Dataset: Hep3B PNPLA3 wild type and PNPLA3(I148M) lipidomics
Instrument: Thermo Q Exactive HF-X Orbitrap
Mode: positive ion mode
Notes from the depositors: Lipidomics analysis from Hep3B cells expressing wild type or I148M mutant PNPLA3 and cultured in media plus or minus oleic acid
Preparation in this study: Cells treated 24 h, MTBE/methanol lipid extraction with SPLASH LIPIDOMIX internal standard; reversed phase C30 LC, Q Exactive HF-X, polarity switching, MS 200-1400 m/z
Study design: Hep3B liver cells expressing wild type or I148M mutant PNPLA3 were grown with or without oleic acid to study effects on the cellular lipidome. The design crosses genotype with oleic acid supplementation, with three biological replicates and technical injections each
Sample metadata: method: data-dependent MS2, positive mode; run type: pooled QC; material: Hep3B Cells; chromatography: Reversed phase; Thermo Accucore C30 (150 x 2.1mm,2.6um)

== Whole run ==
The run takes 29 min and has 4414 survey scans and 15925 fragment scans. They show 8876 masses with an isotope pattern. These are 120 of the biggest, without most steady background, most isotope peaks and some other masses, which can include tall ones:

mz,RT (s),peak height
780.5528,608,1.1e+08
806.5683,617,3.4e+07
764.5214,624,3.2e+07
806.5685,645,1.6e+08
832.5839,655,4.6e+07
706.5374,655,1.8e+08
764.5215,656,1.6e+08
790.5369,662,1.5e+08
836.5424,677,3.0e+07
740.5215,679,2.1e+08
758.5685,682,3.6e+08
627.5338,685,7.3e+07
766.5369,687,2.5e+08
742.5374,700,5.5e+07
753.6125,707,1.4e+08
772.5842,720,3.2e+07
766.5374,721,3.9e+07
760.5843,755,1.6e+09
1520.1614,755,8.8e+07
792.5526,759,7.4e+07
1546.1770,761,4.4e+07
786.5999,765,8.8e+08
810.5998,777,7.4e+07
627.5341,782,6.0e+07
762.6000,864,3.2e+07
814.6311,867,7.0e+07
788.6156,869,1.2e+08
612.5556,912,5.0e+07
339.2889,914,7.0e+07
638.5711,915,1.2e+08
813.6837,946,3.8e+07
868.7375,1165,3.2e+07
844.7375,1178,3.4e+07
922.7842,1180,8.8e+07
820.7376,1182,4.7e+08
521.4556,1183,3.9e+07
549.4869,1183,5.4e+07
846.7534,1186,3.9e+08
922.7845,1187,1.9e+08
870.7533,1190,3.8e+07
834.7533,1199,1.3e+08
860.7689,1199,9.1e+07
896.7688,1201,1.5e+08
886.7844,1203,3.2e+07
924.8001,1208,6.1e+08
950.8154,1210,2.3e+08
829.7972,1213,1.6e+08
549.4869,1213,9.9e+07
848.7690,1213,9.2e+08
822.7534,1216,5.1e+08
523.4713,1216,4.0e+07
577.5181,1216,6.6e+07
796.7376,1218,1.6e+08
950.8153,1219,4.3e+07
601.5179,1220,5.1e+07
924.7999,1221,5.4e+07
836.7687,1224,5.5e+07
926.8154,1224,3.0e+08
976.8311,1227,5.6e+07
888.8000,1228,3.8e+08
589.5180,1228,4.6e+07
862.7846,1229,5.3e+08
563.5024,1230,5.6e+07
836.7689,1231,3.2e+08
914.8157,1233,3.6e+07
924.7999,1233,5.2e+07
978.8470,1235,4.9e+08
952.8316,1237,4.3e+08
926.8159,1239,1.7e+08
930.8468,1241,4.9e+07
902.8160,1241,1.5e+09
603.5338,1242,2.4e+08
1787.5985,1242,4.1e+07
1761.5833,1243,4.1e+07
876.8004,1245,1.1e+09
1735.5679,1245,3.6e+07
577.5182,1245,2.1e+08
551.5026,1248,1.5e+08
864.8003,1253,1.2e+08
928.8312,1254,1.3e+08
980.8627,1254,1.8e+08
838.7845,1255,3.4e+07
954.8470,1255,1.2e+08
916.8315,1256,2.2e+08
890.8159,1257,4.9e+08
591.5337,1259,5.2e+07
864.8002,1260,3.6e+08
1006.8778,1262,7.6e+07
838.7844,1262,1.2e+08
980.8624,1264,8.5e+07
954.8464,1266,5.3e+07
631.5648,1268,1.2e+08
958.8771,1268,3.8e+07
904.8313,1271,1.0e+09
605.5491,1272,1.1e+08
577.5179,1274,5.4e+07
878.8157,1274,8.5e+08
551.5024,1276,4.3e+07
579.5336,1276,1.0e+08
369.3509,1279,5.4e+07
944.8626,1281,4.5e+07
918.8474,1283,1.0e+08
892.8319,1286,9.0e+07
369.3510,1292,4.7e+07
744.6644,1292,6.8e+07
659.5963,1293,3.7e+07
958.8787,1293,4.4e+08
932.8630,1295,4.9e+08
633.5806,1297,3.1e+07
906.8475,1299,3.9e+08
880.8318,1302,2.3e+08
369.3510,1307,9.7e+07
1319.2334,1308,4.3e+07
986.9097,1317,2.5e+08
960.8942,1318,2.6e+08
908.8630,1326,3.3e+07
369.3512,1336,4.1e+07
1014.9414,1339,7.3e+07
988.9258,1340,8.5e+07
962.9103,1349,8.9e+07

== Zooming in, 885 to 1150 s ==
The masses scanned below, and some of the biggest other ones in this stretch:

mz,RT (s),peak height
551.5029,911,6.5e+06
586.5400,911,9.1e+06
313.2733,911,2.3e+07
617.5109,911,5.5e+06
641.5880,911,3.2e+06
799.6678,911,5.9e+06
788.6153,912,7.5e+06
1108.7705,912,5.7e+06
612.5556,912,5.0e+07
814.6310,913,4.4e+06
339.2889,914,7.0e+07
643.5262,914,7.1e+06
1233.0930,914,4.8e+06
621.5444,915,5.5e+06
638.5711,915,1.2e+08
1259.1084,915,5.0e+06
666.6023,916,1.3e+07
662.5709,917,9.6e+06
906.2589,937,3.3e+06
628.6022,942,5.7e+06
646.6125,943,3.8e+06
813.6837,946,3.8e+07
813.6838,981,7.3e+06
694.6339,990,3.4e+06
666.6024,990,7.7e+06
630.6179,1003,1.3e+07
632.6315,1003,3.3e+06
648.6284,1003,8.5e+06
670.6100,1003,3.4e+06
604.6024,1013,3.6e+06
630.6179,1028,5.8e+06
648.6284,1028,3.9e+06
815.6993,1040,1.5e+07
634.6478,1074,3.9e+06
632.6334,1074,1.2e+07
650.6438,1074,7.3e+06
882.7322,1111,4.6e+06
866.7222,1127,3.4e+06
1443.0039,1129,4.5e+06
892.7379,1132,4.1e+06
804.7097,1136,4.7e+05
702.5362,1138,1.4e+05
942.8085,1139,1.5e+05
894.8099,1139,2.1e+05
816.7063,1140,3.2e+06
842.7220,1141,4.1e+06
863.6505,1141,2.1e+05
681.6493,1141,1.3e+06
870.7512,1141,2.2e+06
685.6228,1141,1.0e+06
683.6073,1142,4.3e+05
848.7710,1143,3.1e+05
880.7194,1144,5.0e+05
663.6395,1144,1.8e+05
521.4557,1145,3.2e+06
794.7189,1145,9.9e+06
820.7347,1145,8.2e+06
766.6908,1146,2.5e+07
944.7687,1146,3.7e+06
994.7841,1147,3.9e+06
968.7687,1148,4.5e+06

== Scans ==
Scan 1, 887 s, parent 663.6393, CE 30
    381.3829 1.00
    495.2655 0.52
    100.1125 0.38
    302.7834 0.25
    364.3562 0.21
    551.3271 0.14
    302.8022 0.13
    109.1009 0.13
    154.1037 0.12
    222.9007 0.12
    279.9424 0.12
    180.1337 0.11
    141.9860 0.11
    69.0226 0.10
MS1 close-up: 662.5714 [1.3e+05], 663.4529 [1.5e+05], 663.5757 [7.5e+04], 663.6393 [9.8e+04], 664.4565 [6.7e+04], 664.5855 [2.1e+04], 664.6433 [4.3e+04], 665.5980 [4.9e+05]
Ion formula probably C42H83N2O3+. This ion alone may not settle the call. The spectrum may be mixed.

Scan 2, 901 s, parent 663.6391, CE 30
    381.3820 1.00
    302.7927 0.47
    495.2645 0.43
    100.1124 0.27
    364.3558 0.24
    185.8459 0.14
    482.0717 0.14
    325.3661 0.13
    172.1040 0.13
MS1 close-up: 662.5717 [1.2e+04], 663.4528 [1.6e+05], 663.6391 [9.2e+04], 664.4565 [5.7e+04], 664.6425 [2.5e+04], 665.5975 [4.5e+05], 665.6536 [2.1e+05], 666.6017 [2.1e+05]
Ion formula probably C42H83N2O3+. This ion alone may not settle the call. The spectrum may be mixed.

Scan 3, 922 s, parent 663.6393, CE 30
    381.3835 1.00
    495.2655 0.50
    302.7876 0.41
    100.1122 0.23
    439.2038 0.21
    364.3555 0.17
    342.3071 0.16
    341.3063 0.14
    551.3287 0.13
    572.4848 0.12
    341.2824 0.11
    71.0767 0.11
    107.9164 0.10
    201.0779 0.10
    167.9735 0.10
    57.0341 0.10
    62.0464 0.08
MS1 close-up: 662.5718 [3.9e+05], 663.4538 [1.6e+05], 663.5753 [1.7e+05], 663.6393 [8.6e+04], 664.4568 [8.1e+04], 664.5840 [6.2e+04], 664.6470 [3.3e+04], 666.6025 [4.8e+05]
Composition C42H83N2O3+; not identified further. This ion alone may not settle the call. The spectrum may be mixed.

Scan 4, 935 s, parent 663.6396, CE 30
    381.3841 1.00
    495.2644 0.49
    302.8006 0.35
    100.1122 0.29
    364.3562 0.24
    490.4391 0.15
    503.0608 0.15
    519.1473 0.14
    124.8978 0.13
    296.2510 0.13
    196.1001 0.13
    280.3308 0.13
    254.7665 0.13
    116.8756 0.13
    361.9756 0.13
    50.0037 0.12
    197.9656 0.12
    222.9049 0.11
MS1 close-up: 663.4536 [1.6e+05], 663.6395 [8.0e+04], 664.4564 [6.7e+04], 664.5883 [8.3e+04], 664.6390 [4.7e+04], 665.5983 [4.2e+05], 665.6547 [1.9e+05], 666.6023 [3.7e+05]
Ion formula probably C42H83N2O3+. This ion alone may not settle the call. Much of the strong signal is not assigned to this ion. The spectrum may be mixed.

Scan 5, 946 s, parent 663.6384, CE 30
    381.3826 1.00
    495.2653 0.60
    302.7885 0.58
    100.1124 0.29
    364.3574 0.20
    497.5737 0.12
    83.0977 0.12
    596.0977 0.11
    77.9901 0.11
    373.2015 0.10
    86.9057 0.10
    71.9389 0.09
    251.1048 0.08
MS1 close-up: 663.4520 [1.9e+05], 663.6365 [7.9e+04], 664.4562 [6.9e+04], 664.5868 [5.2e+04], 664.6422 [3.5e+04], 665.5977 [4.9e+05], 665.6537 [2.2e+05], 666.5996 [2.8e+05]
Composition C42H83N2O3+; not identified further. This ion alone may not settle the call. The spectrum may be mixed.

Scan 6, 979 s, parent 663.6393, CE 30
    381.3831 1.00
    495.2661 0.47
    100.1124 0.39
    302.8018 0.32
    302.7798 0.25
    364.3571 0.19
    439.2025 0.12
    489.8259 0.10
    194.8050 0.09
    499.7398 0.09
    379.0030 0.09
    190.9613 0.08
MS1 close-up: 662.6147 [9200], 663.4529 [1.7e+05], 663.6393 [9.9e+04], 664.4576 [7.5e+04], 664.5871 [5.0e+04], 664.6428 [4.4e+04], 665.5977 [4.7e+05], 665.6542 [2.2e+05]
Ion formula probably C42H83N2O3+. This ion alone may not settle the call. The spectrum may be mixed.

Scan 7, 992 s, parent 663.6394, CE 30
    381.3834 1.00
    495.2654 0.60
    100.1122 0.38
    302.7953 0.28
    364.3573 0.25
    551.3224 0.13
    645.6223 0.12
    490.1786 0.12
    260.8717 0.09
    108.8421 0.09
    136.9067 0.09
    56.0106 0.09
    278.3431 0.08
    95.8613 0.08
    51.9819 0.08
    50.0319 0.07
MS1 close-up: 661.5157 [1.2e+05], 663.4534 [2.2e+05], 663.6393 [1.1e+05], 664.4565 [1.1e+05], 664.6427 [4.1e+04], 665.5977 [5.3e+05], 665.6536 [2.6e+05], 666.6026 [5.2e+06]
Composition C42H83N2O3+; not identified further. This ion alone may not settle the call. The spectrum may be mixed.

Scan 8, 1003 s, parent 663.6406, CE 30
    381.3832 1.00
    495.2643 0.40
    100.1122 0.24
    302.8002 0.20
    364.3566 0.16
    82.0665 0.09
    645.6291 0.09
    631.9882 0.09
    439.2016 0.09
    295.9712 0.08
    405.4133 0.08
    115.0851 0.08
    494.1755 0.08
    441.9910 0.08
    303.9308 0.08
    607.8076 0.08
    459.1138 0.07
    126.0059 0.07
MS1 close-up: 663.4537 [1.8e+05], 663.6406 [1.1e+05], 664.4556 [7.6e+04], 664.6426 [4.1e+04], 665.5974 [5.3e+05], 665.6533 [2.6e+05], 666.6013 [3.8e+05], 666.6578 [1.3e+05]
Ion formula probably C42H83N2O3+. This ion alone may not settle the call. The spectrum may be mixed.

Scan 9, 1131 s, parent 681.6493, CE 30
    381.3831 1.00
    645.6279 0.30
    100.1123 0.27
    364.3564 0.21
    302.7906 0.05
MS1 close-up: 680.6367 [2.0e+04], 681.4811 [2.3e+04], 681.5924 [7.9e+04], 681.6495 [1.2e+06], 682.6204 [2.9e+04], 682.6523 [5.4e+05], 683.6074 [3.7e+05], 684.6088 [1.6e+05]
Composition C42H85N2O4+; not identified further.

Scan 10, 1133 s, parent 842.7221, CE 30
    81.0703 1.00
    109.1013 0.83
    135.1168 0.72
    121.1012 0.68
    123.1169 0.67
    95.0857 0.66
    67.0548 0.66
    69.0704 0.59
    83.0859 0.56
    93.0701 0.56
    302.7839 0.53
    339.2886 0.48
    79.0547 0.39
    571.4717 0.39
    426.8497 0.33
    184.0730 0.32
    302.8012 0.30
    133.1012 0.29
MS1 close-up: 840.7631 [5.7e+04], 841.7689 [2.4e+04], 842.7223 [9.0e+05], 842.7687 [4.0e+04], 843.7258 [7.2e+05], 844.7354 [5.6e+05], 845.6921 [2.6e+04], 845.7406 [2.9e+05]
Unknown.

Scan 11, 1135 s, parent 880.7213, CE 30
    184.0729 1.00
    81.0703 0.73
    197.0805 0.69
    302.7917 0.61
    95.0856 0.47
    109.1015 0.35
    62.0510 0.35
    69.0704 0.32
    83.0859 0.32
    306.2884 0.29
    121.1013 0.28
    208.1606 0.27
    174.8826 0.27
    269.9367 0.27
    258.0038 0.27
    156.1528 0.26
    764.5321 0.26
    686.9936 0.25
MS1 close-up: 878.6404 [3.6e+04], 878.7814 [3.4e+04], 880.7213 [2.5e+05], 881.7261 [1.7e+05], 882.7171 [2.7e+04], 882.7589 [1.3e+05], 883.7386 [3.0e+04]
Not annotated.

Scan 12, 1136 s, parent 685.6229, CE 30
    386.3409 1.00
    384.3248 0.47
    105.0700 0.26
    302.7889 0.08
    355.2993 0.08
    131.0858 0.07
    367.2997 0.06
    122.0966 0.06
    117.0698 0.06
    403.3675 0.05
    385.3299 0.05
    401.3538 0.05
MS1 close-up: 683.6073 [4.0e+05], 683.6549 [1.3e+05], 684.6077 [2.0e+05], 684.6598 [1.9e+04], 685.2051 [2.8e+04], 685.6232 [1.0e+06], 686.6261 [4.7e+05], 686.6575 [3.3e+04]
Ion formula probably C44H81N2O3+.

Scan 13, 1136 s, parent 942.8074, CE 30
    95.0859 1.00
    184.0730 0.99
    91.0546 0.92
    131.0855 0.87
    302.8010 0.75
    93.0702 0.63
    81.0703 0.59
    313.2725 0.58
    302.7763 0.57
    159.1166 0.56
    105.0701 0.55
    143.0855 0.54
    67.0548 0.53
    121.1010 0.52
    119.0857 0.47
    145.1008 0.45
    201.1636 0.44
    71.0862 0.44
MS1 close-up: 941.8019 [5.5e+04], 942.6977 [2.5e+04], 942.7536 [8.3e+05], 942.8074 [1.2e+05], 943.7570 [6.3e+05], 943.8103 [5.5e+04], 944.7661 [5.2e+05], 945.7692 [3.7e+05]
Unassigned. The spectrum may be mixed.

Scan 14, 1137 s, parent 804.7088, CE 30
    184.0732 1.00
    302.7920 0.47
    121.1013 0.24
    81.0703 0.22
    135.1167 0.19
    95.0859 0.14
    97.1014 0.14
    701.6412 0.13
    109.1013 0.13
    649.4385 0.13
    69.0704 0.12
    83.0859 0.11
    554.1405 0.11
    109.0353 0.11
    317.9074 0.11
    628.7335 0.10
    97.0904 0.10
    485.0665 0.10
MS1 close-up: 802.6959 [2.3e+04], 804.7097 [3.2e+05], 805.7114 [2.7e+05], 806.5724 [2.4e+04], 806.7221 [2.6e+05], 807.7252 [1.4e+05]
Not annotated.

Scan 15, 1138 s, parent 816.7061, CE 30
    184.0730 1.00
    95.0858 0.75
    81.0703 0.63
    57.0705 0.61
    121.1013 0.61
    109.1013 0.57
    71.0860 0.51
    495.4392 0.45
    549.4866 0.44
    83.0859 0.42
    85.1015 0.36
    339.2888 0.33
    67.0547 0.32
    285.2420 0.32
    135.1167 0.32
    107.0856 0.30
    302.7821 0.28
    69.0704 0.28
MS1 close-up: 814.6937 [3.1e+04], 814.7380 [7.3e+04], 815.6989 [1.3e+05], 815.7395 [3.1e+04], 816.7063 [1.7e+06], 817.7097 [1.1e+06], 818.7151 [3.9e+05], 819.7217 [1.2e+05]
Unassigned.

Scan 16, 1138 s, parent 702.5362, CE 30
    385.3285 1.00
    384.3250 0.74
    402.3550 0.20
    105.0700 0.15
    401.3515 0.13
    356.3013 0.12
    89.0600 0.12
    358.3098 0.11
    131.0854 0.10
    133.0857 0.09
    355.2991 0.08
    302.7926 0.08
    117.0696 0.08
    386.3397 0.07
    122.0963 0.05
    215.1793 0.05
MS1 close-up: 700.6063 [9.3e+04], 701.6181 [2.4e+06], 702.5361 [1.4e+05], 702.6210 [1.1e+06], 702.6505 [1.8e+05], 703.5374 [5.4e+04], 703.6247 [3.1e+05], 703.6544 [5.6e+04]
No confident match or formula. The spectrum may be mixed.

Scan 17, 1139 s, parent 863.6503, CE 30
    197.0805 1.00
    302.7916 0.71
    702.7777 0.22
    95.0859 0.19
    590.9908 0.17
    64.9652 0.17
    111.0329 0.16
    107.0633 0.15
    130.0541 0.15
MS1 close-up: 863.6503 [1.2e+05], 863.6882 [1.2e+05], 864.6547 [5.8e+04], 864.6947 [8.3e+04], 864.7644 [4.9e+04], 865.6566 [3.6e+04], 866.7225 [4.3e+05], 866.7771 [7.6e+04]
Composition C53H92KO6+; not identified further. This ion alone may not settle the call. Much of the strong signal is not assigned to this ion.

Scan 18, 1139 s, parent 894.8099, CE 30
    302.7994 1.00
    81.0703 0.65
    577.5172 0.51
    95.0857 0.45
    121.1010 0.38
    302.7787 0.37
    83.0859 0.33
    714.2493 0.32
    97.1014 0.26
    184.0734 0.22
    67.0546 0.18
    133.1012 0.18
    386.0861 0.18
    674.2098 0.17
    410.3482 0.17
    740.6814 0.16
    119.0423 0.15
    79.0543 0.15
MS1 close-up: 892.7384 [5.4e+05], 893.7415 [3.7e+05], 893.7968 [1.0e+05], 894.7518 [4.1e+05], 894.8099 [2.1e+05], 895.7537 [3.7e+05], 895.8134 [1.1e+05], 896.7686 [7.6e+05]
Ion formula probably C55H108NO7+. The call may need more than this one scan. The spectrum may be mixed.

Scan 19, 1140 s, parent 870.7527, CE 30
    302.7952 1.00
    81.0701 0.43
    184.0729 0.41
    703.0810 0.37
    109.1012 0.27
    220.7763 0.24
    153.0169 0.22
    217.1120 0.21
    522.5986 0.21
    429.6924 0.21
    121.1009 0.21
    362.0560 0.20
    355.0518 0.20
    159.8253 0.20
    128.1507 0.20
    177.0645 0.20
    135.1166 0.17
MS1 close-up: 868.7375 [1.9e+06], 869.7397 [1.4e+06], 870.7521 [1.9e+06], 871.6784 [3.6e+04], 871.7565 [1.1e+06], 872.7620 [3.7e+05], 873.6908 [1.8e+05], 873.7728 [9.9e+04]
Unknown.

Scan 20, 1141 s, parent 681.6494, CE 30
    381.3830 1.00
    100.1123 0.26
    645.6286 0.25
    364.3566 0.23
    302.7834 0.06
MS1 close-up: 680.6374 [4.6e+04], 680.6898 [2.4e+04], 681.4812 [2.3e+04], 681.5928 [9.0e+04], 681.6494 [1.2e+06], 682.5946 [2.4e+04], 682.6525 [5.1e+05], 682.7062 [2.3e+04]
Composition C42H85N2O4+; not identified further.

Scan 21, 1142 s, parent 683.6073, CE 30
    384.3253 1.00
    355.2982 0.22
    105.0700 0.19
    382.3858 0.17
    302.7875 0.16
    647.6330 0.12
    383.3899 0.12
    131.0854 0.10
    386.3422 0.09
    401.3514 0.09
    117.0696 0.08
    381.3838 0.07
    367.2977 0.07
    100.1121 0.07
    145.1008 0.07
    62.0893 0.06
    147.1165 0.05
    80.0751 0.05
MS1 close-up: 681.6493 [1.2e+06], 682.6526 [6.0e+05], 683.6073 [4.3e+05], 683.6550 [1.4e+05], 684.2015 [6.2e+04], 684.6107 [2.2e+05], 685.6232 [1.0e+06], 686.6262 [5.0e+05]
Neutral losses: HCl to 647.6330.

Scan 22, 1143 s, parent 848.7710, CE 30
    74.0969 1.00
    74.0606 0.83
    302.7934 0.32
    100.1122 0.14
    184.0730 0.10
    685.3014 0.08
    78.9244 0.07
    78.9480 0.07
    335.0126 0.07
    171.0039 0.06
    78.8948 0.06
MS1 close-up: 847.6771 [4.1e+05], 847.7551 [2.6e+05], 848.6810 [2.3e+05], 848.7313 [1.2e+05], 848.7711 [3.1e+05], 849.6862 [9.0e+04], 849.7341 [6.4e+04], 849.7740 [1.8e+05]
Unknown. The spectrum may be mixed.

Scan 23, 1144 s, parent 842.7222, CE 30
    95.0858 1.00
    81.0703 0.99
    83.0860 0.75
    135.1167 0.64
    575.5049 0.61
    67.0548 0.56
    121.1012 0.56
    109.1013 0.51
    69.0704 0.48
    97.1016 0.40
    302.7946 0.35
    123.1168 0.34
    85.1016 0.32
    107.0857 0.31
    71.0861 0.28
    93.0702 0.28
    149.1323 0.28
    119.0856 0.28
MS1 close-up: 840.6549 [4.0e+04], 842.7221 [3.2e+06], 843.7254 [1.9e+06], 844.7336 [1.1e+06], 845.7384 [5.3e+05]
Ion formula probably C53H96NO6+.
Assigned peaks: m/z 67.0548 C5H7+; m/z 69.0704 C5H9+; m/z 71.0861 C5H11+; m/z 81.0703 C6H9+; m/z 83.0860 C6H11+; m/z 85.1016 C6H13+; m/z 93.0702 C7H9+; m/z 95.0858 C7H11+; m/z 97.1016 C7H13+; m/z 107.0857 C8H11+; m/z 109.1013 C8H13+; m/z 119.0856 C9H11+; m/z 121.1012 C9H13+; m/z 123.1168 C9H15+; m/z 135.1167 C10H15+; m/z 149.1323 C11H17+; m/z 575.5049 C37H67O4+

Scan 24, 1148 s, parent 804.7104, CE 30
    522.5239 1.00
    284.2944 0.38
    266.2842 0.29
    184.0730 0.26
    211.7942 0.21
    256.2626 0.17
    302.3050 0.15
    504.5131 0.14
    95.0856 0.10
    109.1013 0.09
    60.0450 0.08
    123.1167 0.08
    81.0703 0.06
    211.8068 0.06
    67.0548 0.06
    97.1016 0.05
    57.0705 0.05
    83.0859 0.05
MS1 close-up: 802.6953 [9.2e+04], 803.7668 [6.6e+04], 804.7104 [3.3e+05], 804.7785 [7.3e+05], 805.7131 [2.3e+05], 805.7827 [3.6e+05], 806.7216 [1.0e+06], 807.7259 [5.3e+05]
Not annotated. The spectrum may be mixed.

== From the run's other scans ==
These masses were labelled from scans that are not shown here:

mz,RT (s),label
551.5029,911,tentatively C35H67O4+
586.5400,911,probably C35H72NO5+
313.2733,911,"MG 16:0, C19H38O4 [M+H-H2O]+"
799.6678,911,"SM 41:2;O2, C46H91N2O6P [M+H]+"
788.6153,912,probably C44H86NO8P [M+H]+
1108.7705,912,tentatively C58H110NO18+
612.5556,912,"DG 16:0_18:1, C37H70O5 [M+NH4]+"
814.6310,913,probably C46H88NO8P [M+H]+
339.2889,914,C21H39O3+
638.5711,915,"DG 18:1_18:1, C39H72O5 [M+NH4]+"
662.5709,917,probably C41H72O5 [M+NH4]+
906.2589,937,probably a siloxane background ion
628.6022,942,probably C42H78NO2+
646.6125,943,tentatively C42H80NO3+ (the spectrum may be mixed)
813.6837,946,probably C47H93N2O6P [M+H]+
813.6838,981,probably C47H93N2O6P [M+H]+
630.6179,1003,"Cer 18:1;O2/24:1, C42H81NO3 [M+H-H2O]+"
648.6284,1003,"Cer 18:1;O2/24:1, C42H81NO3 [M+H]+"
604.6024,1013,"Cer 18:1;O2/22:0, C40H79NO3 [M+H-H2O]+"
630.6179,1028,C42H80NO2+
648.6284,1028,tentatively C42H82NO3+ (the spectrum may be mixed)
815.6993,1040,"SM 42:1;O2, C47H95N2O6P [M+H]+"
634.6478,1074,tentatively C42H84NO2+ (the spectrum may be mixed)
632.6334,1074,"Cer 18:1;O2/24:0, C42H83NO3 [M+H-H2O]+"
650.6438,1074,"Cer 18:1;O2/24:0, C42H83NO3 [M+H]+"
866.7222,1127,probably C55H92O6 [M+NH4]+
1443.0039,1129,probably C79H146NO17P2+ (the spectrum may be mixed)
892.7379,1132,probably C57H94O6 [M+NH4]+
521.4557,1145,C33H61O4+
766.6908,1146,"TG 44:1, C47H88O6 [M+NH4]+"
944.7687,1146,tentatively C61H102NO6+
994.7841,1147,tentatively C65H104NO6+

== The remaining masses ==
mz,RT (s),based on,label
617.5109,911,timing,probably [M+Na]+ of the molecule that gives 612.5556 (DG 16:0_18:1)
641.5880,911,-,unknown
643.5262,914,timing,probably [M+Na]+ of the molecule that gives 638.5711 (DG 18:1_18:1)
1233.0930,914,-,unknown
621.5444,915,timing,probably [M+H]+ of the molecule that gives 638.5711 (DG 18:1_18:1)
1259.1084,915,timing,probably [2M+NH4]+ of the molecule that gives 638.5711 (DG 18:1_18:1)
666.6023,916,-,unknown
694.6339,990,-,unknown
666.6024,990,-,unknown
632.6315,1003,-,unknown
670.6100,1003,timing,probably [M+Na]+ of the molecule that gives 648.6284 (Cer 18:1;O2/24:1)
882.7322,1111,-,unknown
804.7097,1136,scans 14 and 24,unknown
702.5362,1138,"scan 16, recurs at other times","unknown (perhaps background, or a peak's tail)"
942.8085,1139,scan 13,unknown
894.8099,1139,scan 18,tentatively C55H108NO7+ (the spectrum may be mixed)
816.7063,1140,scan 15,unknown
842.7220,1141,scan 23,tentatively C53H96NO6+
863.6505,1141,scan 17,probably C53H92KO6+ (the spectrum may be mixed)
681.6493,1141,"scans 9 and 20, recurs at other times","probably C42H85N2O4+ (perhaps background, or a peak's tail)"
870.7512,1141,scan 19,unknown
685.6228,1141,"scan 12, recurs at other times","tentatively C44H81N2O3+ (perhaps background, or a peak's tail)"
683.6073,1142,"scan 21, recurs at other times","unknown (perhaps background, or a peak's tail)"
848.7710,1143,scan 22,unknown
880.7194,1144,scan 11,unknown
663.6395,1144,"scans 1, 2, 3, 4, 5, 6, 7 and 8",tentatively C42H83N2O3+ (the spectrum may be mixed)
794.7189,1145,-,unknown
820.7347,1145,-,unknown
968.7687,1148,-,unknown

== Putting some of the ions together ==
- At 912 s, 2 masses probably come from one molecule, DG 16:0_18:1 (C37H70O5): 612.5556 [M+NH4]+ and 617.5109 [M+Na]+.
- At 915 s, 4 masses probably come from one molecule, DG 18:1_18:1 (C39H72O5): 638.5711 [M+NH4]+, 621.5444 [M+H]+, 643.5262 [M+Na]+ and 1259.1084 [2M+NH4]+.
- At 1003 s, 2 masses probably come from one molecule, Cer 18:1;O2/24:1 (C42H81NO3): 648.6284 [M+H]+ and 670.6100 [M+Na]+.